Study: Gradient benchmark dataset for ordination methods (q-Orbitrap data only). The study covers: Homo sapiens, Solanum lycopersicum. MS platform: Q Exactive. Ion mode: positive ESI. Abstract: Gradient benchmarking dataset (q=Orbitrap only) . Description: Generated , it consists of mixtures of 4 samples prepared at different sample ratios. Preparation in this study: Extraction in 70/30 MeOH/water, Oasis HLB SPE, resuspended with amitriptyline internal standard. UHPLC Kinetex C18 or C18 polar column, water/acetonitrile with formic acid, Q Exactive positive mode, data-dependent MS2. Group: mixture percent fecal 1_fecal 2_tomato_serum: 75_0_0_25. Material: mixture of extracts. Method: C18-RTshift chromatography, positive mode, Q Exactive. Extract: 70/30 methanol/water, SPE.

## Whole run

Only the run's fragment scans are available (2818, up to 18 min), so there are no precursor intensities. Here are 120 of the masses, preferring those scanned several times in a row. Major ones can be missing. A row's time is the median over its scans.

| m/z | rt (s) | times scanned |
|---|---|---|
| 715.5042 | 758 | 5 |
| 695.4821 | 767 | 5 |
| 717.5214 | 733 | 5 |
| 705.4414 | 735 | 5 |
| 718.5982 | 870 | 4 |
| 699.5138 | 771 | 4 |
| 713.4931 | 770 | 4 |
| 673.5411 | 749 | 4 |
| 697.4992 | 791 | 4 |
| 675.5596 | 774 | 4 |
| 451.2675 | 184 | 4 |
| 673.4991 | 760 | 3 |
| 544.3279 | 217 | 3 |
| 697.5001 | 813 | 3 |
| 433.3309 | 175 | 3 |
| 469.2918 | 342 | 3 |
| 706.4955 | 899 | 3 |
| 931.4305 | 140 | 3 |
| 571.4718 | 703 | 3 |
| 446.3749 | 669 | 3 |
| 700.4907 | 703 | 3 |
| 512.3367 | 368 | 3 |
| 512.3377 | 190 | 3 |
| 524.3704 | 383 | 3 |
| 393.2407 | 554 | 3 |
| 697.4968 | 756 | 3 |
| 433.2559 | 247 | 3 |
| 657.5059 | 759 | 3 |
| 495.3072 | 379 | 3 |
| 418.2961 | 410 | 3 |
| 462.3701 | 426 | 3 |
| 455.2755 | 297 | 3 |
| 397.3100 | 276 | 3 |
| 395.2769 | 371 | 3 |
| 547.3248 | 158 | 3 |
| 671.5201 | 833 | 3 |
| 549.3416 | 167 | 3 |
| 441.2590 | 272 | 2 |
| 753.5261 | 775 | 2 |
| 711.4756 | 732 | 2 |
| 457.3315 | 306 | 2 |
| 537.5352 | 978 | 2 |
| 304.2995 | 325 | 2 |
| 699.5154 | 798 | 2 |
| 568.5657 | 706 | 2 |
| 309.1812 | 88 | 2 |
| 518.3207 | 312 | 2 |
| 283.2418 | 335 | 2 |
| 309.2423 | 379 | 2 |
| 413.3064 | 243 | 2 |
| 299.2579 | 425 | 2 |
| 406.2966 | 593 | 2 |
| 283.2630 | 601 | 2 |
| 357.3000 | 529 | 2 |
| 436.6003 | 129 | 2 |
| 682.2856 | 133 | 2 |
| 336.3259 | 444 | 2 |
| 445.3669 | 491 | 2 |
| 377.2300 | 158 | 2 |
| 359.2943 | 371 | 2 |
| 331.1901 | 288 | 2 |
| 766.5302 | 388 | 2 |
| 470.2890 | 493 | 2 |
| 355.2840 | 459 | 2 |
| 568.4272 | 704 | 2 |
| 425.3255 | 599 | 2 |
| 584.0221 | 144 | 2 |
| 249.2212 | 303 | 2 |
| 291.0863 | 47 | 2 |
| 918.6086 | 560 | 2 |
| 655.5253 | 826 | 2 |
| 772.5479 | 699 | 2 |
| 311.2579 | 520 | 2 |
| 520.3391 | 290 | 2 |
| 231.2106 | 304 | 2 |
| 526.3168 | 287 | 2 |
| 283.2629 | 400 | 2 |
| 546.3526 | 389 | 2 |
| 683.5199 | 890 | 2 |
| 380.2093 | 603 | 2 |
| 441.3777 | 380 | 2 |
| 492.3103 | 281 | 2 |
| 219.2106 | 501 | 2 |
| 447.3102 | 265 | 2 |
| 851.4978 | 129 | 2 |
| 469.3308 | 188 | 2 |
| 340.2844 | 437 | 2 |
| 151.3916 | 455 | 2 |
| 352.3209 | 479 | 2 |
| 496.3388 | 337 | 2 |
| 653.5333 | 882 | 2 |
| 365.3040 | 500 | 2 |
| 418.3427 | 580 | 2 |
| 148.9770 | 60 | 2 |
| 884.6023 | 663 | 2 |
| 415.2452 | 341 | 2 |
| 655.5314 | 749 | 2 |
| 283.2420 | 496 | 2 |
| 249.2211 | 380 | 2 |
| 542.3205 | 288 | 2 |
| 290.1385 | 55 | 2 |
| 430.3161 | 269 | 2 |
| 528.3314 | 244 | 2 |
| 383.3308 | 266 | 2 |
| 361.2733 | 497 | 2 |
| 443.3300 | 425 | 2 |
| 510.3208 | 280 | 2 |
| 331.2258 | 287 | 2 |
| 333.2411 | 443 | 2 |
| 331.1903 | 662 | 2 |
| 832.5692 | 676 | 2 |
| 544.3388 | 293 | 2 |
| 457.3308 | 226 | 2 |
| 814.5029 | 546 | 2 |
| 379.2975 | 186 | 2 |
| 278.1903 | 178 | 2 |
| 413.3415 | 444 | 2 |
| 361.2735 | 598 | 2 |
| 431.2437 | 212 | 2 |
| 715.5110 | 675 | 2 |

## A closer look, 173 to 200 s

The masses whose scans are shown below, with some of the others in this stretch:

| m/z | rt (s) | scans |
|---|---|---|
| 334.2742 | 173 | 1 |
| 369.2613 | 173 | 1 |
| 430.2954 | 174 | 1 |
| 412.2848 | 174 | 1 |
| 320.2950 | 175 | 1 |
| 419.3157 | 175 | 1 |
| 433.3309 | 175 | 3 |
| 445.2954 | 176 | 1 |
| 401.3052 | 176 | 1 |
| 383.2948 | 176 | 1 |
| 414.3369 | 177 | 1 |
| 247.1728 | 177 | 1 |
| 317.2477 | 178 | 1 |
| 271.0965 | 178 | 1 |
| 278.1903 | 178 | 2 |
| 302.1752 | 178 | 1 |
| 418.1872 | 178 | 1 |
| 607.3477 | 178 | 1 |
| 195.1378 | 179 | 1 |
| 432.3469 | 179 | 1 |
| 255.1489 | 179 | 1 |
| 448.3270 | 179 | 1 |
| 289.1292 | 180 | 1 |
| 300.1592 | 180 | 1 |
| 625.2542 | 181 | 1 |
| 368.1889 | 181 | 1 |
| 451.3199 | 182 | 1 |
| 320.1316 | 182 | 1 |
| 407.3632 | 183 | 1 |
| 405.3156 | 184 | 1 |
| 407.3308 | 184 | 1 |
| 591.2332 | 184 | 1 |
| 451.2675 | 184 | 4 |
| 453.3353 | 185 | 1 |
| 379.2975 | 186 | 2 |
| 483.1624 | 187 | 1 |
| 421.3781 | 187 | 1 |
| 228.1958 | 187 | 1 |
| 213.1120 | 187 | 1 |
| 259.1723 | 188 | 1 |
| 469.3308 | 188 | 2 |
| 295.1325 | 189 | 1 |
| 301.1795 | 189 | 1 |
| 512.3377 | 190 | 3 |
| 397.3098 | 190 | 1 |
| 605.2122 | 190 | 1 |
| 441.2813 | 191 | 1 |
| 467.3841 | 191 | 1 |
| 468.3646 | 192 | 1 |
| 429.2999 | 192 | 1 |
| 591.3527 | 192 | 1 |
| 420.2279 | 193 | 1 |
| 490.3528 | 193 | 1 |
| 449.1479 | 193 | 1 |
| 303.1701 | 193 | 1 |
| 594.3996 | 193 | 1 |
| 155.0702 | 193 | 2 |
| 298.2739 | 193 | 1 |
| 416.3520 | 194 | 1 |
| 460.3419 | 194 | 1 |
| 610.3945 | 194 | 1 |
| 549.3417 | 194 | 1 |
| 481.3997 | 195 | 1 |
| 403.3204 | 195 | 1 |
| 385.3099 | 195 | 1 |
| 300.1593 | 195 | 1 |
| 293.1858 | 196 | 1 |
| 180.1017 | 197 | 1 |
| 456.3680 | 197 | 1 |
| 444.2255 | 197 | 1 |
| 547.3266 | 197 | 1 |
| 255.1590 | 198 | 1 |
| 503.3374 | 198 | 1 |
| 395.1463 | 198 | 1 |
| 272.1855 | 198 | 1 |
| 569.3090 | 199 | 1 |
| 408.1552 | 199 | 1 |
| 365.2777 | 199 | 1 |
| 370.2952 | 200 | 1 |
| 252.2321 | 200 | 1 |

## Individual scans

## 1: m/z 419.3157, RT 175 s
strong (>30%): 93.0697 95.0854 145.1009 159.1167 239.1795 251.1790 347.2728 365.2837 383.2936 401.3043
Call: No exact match. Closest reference: 3a,7k-chenodeoxy-cholic-acid, CC(CCC(=O)O)C1CCC2C3C(=O)CC4CC(O)CCC4(C)C3CCC12C ([M+H]+ 391.2843), shifted by +28.0313 (+C2H4). Ion C26H43O4+, neutral C26H42O4. The formula is firmer than the structure.
Peak formulas, by exact mass:
  93.0697: C7H9+
  95.0854: C7H11+
  145.1009: C11H13+
  159.1167: C12H15+
  347.2728: C26H35+
  365.2837: C26H37O+ (loss of 3 H2O)
  383.2936: C26H39O2+ (loss of 2 H2O)
  401.3043: C26H41O3+ (loss of H2O)

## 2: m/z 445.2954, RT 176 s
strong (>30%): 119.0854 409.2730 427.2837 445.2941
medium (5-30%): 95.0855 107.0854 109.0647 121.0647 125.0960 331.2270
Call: Ion formula C27H41O5+; adduct and structure open. Estimated probability 1.00.
Peak formulas, by exact mass:
  95.0855: C7H11+
  107.0854: C8H11+
  109.0647: C7H9O+
  119.0854: C9H11+
  121.0647: C8H9O+
  125.0960: C8H13O+
  331.2270: C21H31O3+
  409.2730: C27H37O3+ (loss of 2 H2O)
  427.2837: C27H39O4+ (loss of H2O)
  445.2941: C27H41O5+ (precursor)

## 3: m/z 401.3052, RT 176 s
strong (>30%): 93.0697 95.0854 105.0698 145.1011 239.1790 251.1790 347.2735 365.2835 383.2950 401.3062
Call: Appears at about the same time as scan 1, and together they fit one molecule, C26H42O4, as [M+H]+ there and [M+H-H2O]+ here. The ion is then C26H41O3+.
Peak formulas, by exact mass:
  93.0697: C7H9+
  95.0854: C7H11+
  105.0698: C8H9+
  145.1011: C11H13+
  239.1790: C18H23+
  347.2735: C26H35+ (loss of 3 H2O)
  365.2835: C26H37O+ (loss of 2 H2O)
  383.2950: C26H39O2+ (loss of H2O)
  401.3062: C26H41O3+ (precursor)

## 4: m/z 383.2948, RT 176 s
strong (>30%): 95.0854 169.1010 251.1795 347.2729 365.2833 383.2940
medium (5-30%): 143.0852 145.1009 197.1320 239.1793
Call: Comes out with scan 1, and together they fit one molecule, C26H42O4, as [M+H]+ there and [M+H-2H2O]+ here. The ion is then C26H39O2+.
Peak formulas, by exact mass:
  95.0854: C7H11+
  143.0852: C11H11+
  145.1009: C11H13+
  169.1010: C13H13+
  197.1320: C15H17+
  239.1793: C18H23+
  251.1795: C19H23+
  347.2729: C26H35+ (loss of 2 H2O)
  365.2833: C26H37O+ (loss of H2O)
  383.2940: C26H39O2+ (precursor)

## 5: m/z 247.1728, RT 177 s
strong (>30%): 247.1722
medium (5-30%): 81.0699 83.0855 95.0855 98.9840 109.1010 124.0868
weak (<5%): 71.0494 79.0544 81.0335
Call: Low-mass fragments fit 83.0855 C6H11+, 71.0494 C4H7O+. No confident formula. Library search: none.

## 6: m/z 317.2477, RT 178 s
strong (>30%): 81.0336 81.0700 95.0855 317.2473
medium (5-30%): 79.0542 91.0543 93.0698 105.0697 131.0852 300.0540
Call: Ion formula C21H33O2+; adduct and structure open. Estimated probability 0.96.
Peak formulas, by exact mass:
  79.0542: C6H7+
  81.0336: C5H5O+
  81.0700: C6H9+
  91.0543: C7H7+
  93.0698: C7H9+
  95.0855: C7H11+
  105.0697: C8H9+
  131.0852: C10H11+
  317.2473: C21H33O2+ (precursor)

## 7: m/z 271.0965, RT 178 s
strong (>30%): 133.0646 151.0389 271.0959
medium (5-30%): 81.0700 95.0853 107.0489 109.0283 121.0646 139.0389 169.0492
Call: Ion formula C16H15O4+; adduct and structure open. Estimated probability 1.00.
Peak formulas, by exact mass:
  81.0700: C6H9+
  107.0489: C7H7O+
  109.0283: C6H5O2+
  121.0646: C8H9O+
  133.0646: C9H9O+
  139.0389: C7H7O3+
  151.0389: C8H7O3+
  169.0492: C8H9O4+
  271.0959: C16H15O4+ (precursor)

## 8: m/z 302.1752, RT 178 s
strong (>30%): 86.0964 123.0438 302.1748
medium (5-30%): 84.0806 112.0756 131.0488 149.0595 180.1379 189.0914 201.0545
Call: C18H24NO3+; most likely C18H23NO3 as [M+H]+. No structure assigned. Estimated probability 0.89.
Possible structures for C18H23NO3 [M+H]+ (probability):
  O=C(C=CC=CCCc1ccc(O)c(O)c1)N1CCCCC1 (in silico), p=0.22
  other, p=0.78
Peak formulas, by exact mass:
  84.0806: C5H10N+
  86.0964: C5H12N+
  112.0756: C6H10NO+
  123.0438: C7H7O2+
  131.0488: C9H7O+
  149.0595: C9H9O2+
  180.1379: C11H18NO+
  189.0914: C12H13O2+
  201.0545: C12H9O3+
  302.1748: C18H24NO3+ (precursor)

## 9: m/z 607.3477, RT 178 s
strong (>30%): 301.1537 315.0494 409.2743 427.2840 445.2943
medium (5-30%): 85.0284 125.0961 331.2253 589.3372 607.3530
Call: C33H51O10+; most likely C33H50O10 as [M+H]+. No structure assigned. Estimated probability 0.89.
Peak formulas, by exact mass:
  85.0284: C4H5O2+
  125.0961: C8H13O+
  315.0494: C16H11O7+
  409.2743: C27H37O3+
  427.2840: C27H39O4+
  445.2943: C27H41O5+
  589.3372: C33H49O9+ (loss of H2O)
  607.3530: C33H51O10+ (precursor)

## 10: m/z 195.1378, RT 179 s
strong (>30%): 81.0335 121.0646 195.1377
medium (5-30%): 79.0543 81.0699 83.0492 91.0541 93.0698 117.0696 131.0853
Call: Ion formula C12H19O2+; adduct and structure open. Estimated probability 1.00.
Peak formulas, by exact mass:
  79.0543: C6H7+
  81.0335: C5H5O+
  81.0699: C6H9+
  83.0492: C5H7O+
  91.0541: C7H7+
  93.0698: C7H9+
  117.0696: C9H9+
  121.0646: C8H9O+ (loss of C4H10O)
  131.0853: C10H11+
  195.1377: C12H19O2+ (precursor)

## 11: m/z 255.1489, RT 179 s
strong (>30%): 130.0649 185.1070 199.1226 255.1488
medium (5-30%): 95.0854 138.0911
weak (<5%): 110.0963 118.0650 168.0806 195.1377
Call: Ion formula C16H19N2O+; adduct and structure open. Estimated probability 0.99. Class: Indoles and derivatives.
Peak formulas, by exact mass:
  95.0854: C7H11+
  110.0963: C7H12N+
  118.0650: C8H8N+
  130.0649: C9H8N+
  138.0911: C8H12NO+
  168.0806: C12H10N+ (loss of C4H9NO)
  185.1070: C12H13N2+ (loss of C4H6O)
  199.1226: C13H15N2+ (loss of C3H4O)
  255.1488: C16H19N2O+ (precursor)

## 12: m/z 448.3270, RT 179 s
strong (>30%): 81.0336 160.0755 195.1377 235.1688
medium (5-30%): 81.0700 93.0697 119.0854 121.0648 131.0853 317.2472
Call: Candidate ion formulas, none certain: C23H46NO7+, score 0.87. Assuming C23H46NO7+: peaks explained: 317.2472 C21H33O2+, 235.1688 C15H23O2+, 195.1377 C12H19O2+, 160.0755 C10H10NO+, 131.0853 C10H11+, 121.0648 C8H9O+, 119.0854 C9H11+, 93.0697 C7H9+, 81.0700 C6H9+, 81.0336 C5H5O+. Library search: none.

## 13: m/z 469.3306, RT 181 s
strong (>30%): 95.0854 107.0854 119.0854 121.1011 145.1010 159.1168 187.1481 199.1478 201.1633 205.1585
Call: Ion formula C30H45O4+; adduct and structure open. Estimated probability 1.00. Class: Prenol lipids.
Peak formulas, by exact mass:
  95.0854: C7H11+
  107.0854: C8H11+
  119.0854: C9H11+
  145.1010: C11H13+
  159.1168: C12H15+
  187.1481: C14H19+
  199.1478: C15H19+
  201.1633: C15H21+
  205.1585: C14H21O+

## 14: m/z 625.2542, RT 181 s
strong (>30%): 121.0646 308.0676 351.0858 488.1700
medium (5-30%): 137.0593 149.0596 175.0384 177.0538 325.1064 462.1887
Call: C36H37N2O8+; most likely C36H36N2O8 as [M+H]+. No structure assigned. Estimated probability 0.99.
Possible structures for C36H36N2O8 [M+H]+ (probability):
  COc1cc(C=C(Oc2ccc(C=CC(=O)NCCc3ccc(O)cc3)cc2OC)C(=O)NCCc2ccc(O)cc2)ccc1O, p=0.09
  COc1ccc(C=C(Oc2ccc(C=CC(=O)NCCc3ccc(O)cc3)cc2OC)C(=O)NCCc2ccc(O)cc2)cc1O, p=0.08
  Grossamide or its isomer, COc1cc(C2Oc3c(OC)cc(C=CC(=O)NCCc4ccc(O)cc4)cc3C2C(=O)NCCc2ccc(O)cc2)ccc1O, p=0.07
  other, p=0.76
Peak formulas, by exact mass:
  121.0646: C8H9O+
  137.0593: C8H9O2+
  149.0596: C9H9O2+
  175.0384: C10H7O3+
  177.0538: C10H9O3+
  308.0676: C18H12O5+•
  325.1064: C19H17O5+
  351.0858: C20H15O6+
  488.1700: C28H26NO7+

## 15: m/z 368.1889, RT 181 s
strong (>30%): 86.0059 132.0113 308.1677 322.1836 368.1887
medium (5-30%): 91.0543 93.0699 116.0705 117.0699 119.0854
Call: C19H30NO4S+; most likely C19H29NO4S as [M+H]+. No structure assigned. Estimated probability 0.87.
Peak formulas, by exact mass:
  86.0059: C3H4NS+
  91.0543: C7H7+
  93.0699: C7H9+
  116.0705: C5H10NO2+
  117.0699: C9H9+
  119.0854: C9H11+
  132.0113: C4H6NO2S+
  308.1677: C17H26NO2S+ (loss of C2H4O2)
  322.1836: C18H28NO2S+ (loss of CH2O2)
  368.1887: C19H30NO4S+ (precursor)

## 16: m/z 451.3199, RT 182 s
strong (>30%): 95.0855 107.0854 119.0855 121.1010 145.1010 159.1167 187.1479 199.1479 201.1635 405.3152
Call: Ion formula C30H43O3+; adduct and structure open. Estimated probability 1.00.
Peak formulas, by exact mass:
  95.0855: C7H11+
  107.0854: C8H11+
  119.0855: C9H11+
  145.1010: C11H13+
  159.1167: C12H15+
  187.1479: C14H19+
  199.1479: C15H19+
  201.1635: C15H21+
  405.3152: C29H41O+ (loss of CH2O2)

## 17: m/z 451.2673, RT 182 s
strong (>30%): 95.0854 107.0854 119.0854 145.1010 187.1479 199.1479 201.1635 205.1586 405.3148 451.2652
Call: Low-mass fragments fit 145.1010 C11H13+, 119.0854 C9H11+, 107.0854 C8H11+, 95.0854 C7H11+. No confident formula. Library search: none.

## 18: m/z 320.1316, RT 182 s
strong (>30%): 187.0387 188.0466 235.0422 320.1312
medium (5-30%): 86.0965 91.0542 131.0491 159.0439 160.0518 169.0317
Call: C17H22NO3S+; most likely C17H21NO3S as [M+H]+. No structure assigned. Estimated probability 0.95.
Peak formulas, by exact mass:
  86.0965: C5H12N+
  91.0542: C7H7+
  131.0491: C9H7O+
  159.0439: C10H7O2+
  160.0518: C10H8O2+•
  169.0317: C8H9O2S+
  187.0387: C11H7O3+
  188.0466: C11H8O3+•
  235.0422: C12H11O3S+ (loss of C5H11N)
  320.1312: C17H22NO3S+ (precursor)

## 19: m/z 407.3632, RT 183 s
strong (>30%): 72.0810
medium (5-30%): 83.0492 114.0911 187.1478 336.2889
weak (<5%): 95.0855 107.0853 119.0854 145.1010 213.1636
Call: Level 3: related to the [M+H]+ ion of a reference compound, CC(CCC(=O)O)C1CCC2C3C(O)CC4CC(NCCCCN)CCC4(C)C3CCC12C, with -C3H4O (-56.0262 Da). That gives C25H46N2O2 ([M+H]+). Treat the relationship as a lead only.
Peak formulas, by exact mass:
  72.0810: C4H10N+
  95.0855: C7H11+
  107.0853: C8H11+
  119.0854: C9H11+
  145.1010: C11H13+
  187.1478: C14H19+
  336.2889: C21H38NO2+ (loss of C4H9N)

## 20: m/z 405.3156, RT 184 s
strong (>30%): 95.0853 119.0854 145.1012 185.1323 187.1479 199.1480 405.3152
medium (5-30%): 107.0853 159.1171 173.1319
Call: Ion formula C29H41O+; adduct and structure open. Estimated probability 0.93.
Peak formulas, by exact mass:
  95.0853: C7H11+
  107.0853: C8H11+
  119.0854: C9H11+
  145.1012: C11H13+
  159.1171: C12H15+
  173.1319: C13H17+
  185.1323: C14H17+
  187.1479: C14H19+
  199.1480: C15H19+
  405.3152: C29H41O+ (precursor)

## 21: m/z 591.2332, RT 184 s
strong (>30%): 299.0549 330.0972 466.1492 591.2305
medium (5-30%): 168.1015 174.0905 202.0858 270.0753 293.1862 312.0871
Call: Candidate ion formulas, none certain: C32H35N2O9+, score 0.23. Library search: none.

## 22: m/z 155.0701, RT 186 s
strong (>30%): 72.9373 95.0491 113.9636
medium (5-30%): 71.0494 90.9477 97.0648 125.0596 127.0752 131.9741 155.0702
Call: Ion formula C8H11O3+; adduct and structure open. Estimated probability 1.00.
Peak formulas, by exact mass:
  71.0494: C4H7O+ (loss of C4H4O2)
  95.0491: C6H7O+ (loss of C2H4O2)
  97.0648: C6H9O+ (loss of C2H2O2)
  125.0596: C7H9O2+ (loss of CH2O)
  127.0752: C7H11O2+ (loss of CO)
  155.0702: C8H11O3+ (precursor)

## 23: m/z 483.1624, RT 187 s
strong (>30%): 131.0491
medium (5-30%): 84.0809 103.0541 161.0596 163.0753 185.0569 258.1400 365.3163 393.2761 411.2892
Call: Low-mass fragments fit 103.0541 C8H7+, 84.0809 C5H10N+. No confident formula. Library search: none.

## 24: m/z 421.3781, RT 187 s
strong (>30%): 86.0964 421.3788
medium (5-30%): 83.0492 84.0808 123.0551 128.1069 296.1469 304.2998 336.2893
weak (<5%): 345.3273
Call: Tentative composition C26H49N2O2+. Estimated probability 0.66.
Peak formulas, by exact mass:
  83.0492: C5H7O+
  84.0808: C5H10N+
  86.0964: C5H12N+
  123.0551: C6H7N2O+
  128.1069: C7H14NO+
  304.2998: C21H38N+
  336.2893: C21H38NO2+ (loss of C5H11N)
  421.3788: C26H49N2O2+ (precursor)

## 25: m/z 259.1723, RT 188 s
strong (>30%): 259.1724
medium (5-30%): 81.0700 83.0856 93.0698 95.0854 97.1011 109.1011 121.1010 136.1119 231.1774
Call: Ion formula C14H27O2S+; adduct and structure open. Estimated probability 0.97.
Peak formulas, by exact mass:
  81.0700: C6H9+
  83.0856: C6H11+
  93.0698: C7H9+
  95.0854: C7H11+
  97.1011: C7H13+
  109.1011: C8H13+
  231.1774: C13H27OS+ (loss of CO)
  259.1724: C14H27O2S+ (precursor)

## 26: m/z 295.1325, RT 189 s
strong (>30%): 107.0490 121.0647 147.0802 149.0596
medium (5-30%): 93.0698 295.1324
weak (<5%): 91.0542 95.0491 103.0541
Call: Ion formula C19H19O3+; adduct and structure open. Estimated probability 1.00.
Peak formulas, by exact mass:
  93.0698: C7H9+
  107.0490: C7H7O+
  121.0647: C8H9O+
  147.0802: C10H11O+
  149.0596: C9H9O2+
  295.1324: C19H19O3+ (precursor)

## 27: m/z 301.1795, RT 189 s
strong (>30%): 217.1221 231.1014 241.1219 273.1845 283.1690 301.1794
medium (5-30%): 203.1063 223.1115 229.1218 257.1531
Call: Ion formula C19H25O3+; adduct and structure open. Estimated probability 1.00.
Peak formulas, by exact mass:
  203.1063: C13H15O2+ (loss of C6H10O)
  217.1221: C14H17O2+ (loss of C5H8O)
  223.1115: C16H15O+
  229.1218: C15H17O2+ (loss of C4H8O)
  231.1014: C14H15O3+ (loss of C5H10)
  241.1219: C16H17O2+ (loss of C3H8O)
  257.1531: C17H21O2+ (loss of C2H4O)
  273.1845: C18H25O2+ (loss of CO)
  283.1690: C19H23O2+ (loss of H2O)
  301.1794: C19H25O3+ (precursor)

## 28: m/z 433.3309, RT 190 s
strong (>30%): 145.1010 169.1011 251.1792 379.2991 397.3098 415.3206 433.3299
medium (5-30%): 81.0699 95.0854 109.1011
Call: Ion formula C27H45O4+; adduct and structure open. Estimated probability 1.00. Class: Steroids and steroid derivatives.
Peak formulas, by exact mass:
  81.0699: C6H9+
  95.0854: C7H11+
  109.1011: C8H13+
  145.1010: C11H13+
  169.1011: C13H13+
  379.2991: C27H39O+ (loss of 3 H2O)
  397.3098: C27H41O2+ (loss of 2 H2O)
  415.3206: C27H43O3+ (loss of H2O)
  433.3299: C27H45O4+ (precursor)

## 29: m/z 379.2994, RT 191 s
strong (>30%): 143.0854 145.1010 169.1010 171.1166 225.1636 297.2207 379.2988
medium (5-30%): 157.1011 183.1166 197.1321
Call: Ion formula C27H39O+; adduct and structure open. Estimated probability 1.00. Class: Steroids and steroid derivatives.
Peak formulas, by exact mass:
  143.0854: C11H11+
  145.1010: C11H13+
  157.1011: C12H13+
  169.1010: C13H13+
  171.1166: C13H15+
  183.1166: C14H15+
  197.1321: C15H17+
  225.1636: C17H21+
  297.2207: C21H29O+ (loss of C6H10)
  379.2988: C27H39O+ (precursor)

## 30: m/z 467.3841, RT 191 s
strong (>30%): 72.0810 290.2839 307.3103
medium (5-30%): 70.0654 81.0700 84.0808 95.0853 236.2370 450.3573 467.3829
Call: Ion formula C27H51N2O4+; adduct and structure open. Estimated probability 0.99.
Peak formulas, by exact mass:
  70.0654: C4H8N+
  72.0810: C4H10N+
  81.0700: C6H9+
  84.0808: C5H10N+
  95.0853: C7H11+
  236.2370: C16H30N+
  290.2839: C20H36N+
  307.3103: C20H39N2+
  450.3573: C27H48NO4+ (loss of NH3)
  467.3829: C27H51N2O4+ (precursor)

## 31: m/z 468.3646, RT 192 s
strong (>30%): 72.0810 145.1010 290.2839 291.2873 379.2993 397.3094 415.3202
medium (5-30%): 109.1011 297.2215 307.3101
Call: Low-mass fragments fit 145.1010 C11H13+, 109.1011 C8H13+, 72.0810 C4H10N+. No confident formula. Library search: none.

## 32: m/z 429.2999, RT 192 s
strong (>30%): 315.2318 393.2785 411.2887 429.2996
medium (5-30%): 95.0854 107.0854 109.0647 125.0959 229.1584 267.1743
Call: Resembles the [M+H]+ spectrum of (2alpha,3beta,5alpha,8xi,14xi,25S)-2,3-Dihydroxyspirost-9(11)-en-12-one (CC1CCC2(OC1)OC1CC3C4=C(CC(=O)C3(C)C1C2C)C1(C)CC(O)C(O)CC1CC4, m/z 445.2949); the precursor differs by -O. So [M+H]+ of C27H40O4. Reads as one oxygen fewer (a deoxy form). The link is tentative.
Peak formulas, by exact mass:
  95.0854: C7H11+
  107.0854: C8H11+
  109.0647: C7H9O+
  315.2318: C21H31O2+
  393.2785: C27H37O2+ (loss of 2 H2O)
  411.2887: C27H39O3+ (loss of H2O)
  429.2996: C27H41O4+ (precursor)

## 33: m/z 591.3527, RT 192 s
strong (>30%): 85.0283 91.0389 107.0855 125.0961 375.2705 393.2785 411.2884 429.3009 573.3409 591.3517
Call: Ion formula C33H51O9+; adduct and structure open. Estimated probability 1.00.
Peak formulas, by exact mass:
  85.0283: C4H5O2+
  91.0389: C3H7O3+
  107.0855: C8H11+
  125.0961: C8H13O+
  393.2785: C27H37O2+
  411.2884: C27H39O3+
  429.3009: C27H41O4+
  573.3409: C33H49O8+ (loss of H2O)
  591.3517: C33H51O9+ (precursor)

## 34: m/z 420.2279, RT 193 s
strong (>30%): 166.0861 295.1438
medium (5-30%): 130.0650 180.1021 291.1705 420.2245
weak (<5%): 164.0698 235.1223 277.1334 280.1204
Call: Tentative composition C25H30N3O3+. Estimated probability 0.61.
Peak formulas, by exact mass:
  130.0650: C9H8N+
  166.0861: C9H12NO2+
  180.1021: C10H14NO2+
  235.1223: C16H15N2+
  291.1705: C16H23N2O3+
  295.1438: C18H19N2O2+
  420.2245: C25H30N3O3+ (precursor)

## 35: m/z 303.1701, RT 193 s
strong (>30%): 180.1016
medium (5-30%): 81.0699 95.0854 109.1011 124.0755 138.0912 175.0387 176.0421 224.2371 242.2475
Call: Tentative composition C17H23N2O3+. Estimated probability 0.69.
Peak formulas, by exact mass:
  81.0699: C6H9+
  95.0854: C7H11+
  109.1011: C8H13+
  124.0755: C7H10NO+
  138.0912: C8H12NO+
  175.0387: C10H7O3+
  180.1016: C10H14NO2+

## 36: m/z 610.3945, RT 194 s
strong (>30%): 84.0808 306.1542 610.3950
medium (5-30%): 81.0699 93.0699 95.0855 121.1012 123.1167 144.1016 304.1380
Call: Tentative composition C33H56NO9+. Estimated probability 0.54.
Peak formulas, by exact mass:
  81.0699: C6H9+
  84.0808: C5H10N+
  93.0699: C7H9+
  95.0855: C7H11+
  144.1016: C7H14NO2+
  304.1380: C13H22NO7+
  306.1542: C13H24NO7+
  610.3950: C33H56NO9+ (precursor)

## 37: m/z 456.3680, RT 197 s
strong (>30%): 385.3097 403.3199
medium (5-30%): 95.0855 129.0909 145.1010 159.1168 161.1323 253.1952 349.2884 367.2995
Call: Tentatively CC(O)C(O)CCC(C)C1CCC2C3C(O)CC4CC(O)CCC4(C)C3CC(O)C12C or a related isomer (C26H46O5, [M+NH4]+). Estimated probability 0.52. Class: Steroids and steroid derivatives.
Possible structures for C26H46O5 [M+NH4]+ (probability):
  CC(O)C(O)CCC(C)C1CCC2C3C(O)CC4CC(O)CCC4(C)C3CC(O)C12C, p=0.11
  CC(CCC(O)CCO)C1CCC2C3C(O)CC4CC(O)CCC4(C)C3CC(O)C12C, p=0.11
  other, p=0.78
Peak formulas, by exact mass:
  95.0855: C7H11+
  129.0909: C7H13O2+
  145.1010: C11H13+
  159.1168: C12H15+
  161.1323: C12H17+
  367.2995: C26H39O+
  385.3097: C26H41O2+
  403.3199: C26H43O3+ (loss of 2 H2O + NH3)

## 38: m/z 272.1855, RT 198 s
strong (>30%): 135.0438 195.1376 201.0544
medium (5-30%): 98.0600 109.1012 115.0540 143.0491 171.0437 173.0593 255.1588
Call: C14H26NO4+; most likely C14H22O4 as [M+NH4]+. No structure assigned. Estimated probability 0.79.
Peak formulas, by exact mass:
  109.1012: C8H13+
  115.0540: C9H7+
  135.0438: C8H7O2+
  143.0491: C10H7O+
  195.1376: C12H19O2+ (loss of C2H7NO2)
  255.1588: C14H23O4+ (loss of NH3)

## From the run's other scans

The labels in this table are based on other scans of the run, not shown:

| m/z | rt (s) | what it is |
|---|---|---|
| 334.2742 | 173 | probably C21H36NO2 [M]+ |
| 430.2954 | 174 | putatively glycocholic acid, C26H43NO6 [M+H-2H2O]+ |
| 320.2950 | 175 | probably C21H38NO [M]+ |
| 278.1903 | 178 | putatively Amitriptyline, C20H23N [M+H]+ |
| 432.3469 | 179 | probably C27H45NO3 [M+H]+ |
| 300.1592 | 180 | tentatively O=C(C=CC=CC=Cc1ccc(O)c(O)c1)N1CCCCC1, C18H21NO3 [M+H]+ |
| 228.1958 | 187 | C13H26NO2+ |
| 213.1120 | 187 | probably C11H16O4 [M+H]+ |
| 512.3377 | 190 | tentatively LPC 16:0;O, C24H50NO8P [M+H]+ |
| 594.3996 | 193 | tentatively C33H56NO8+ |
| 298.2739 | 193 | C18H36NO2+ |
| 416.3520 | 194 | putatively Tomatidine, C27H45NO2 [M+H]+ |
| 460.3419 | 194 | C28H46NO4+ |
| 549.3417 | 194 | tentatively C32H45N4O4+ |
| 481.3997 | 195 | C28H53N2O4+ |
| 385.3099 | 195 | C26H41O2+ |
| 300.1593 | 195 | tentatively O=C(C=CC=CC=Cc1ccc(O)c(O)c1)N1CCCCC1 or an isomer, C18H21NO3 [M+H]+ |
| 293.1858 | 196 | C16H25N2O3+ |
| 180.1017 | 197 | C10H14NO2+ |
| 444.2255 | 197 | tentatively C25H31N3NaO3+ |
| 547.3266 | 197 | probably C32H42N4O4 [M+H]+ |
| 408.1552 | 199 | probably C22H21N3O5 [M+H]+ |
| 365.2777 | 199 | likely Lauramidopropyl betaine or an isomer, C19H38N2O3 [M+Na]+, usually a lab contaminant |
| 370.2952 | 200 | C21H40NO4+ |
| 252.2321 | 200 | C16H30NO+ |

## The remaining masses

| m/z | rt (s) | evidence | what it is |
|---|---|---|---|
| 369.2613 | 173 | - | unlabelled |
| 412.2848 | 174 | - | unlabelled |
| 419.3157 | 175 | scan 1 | probably C26H42O4 [M+H]+ |
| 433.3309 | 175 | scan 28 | C27H45O4+ |
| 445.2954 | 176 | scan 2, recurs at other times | C27H41O5+ (perhaps background, or a peak's tail) |
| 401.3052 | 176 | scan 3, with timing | probably [M+H-H2O]+ of the molecule that gives 419.3157 (C26H42O4) |
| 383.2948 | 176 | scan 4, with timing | probably [M+H-2H2O]+ of the molecule that gives 419.3157 (C26H42O4) |
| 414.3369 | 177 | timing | probably [M+H-H2O]+ of the molecule that gives 432.3469 (C27H45NO3) |
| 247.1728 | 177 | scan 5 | unlabelled |
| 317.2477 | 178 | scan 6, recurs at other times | C21H33O2+ (perhaps background, or a peak's tail) |
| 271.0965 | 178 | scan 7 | C16H15O4+ |
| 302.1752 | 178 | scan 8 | probably C18H23NO3 [M+H]+ |
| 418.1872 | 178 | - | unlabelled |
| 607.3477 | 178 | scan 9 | probably C33H50O10 [M+H]+ |
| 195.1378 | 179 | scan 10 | C12H19O2+ |
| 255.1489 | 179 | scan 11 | C16H19N2O+ |
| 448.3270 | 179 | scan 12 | unlabelled |
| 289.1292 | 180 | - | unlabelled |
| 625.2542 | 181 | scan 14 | probably C36H36N2O8 [M+H]+ |
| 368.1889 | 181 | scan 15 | probably C19H29NO4S [M+H]+ |
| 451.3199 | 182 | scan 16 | C30H43O3+ |
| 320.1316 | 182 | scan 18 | probably C17H21NO3S [M+H]+ |
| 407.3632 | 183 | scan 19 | probably C25H46N2O2 [M+H]+ |
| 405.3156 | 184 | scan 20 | C29H41O+ |
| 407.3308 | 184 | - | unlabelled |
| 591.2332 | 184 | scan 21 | unlabelled |
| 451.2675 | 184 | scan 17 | unlabelled |
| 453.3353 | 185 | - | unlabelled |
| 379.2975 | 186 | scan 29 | C27H39O+ |
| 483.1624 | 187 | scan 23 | unlabelled |
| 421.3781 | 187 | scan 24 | tentatively C26H49N2O2+ |
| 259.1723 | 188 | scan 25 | C14H27O2S+ |
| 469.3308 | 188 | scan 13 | C30H45O4+ |
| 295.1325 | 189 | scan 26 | C19H19O3+ |
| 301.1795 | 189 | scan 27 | C19H25O3+ |
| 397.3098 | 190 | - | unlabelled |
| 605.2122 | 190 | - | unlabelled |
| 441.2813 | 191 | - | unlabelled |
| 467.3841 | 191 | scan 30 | C27H51N2O4+ |
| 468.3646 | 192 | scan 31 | unlabelled |
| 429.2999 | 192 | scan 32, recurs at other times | probably C27H40O4 [M+H]+ (perhaps background, or a peak's tail) |
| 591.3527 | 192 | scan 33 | C33H51O9+ |
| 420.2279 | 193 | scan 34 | tentatively C25H30N3O3+ |
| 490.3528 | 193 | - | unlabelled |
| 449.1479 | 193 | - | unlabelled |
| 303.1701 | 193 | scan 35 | tentatively C17H23N2O3+ |
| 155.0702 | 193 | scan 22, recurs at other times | C8H11O3+ (perhaps background, or a peak's tail) |
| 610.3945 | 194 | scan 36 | tentatively C33H56NO9+ |
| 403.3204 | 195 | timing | probably [M+H-2H2O]+ of the molecule that gives 456.3680 (C26H46O5) |
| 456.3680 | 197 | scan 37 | tentatively CC(O)C(O)CCC(C)C1CCC2C3C(O)CC4CC(O)CCC4(C)C3CC(O)C12C or an isomer, C26H46O5 [M+NH4]+ |
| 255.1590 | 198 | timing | probably [M+H]+ of the molecule that gives 272.1855 (C14H22O4) |
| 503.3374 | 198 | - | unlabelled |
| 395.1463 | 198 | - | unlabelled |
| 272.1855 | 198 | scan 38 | probably C14H22O4 [M+NH4]+ |
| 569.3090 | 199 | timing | probably [M+Na]+ of the molecule that gives 547.3266 (C32H42N4O4) |

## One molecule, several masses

- At 175 s, 3 masses probably come from one molecule, C26H42O4: 419.3157 [M+H]+, 401.3052 [M+H-H2O]+ and 383.2948 [M+H-2H2O]+.
- At 179 s, 2 masses probably come from one molecule, C27H45NO3: 432.3469 [M+H]+ and 414.3369 [M+H-H2O]+.
- At 197 s, 2 masses probably come from one molecule, tentatively CC(O)C(O)CCC(C)C1CCC2C3C(O)CC4CC(O)CCC4(C)C3CC(O)C12C or an isomer (C26H46O5): 456.3680 [M+NH4]+ and 403.3204 [M+H-2H2O]+.
- At 197 s, 2 masses probably come from one molecule, C32H42N4O4: 547.3266 [M+H]+ and 569.3090 [M+Na]+.
- At 198 s, 2 masses probably come from one molecule, C14H22O4: 272.1855 [M+NH4]+ and 255.1590 [M+H]+.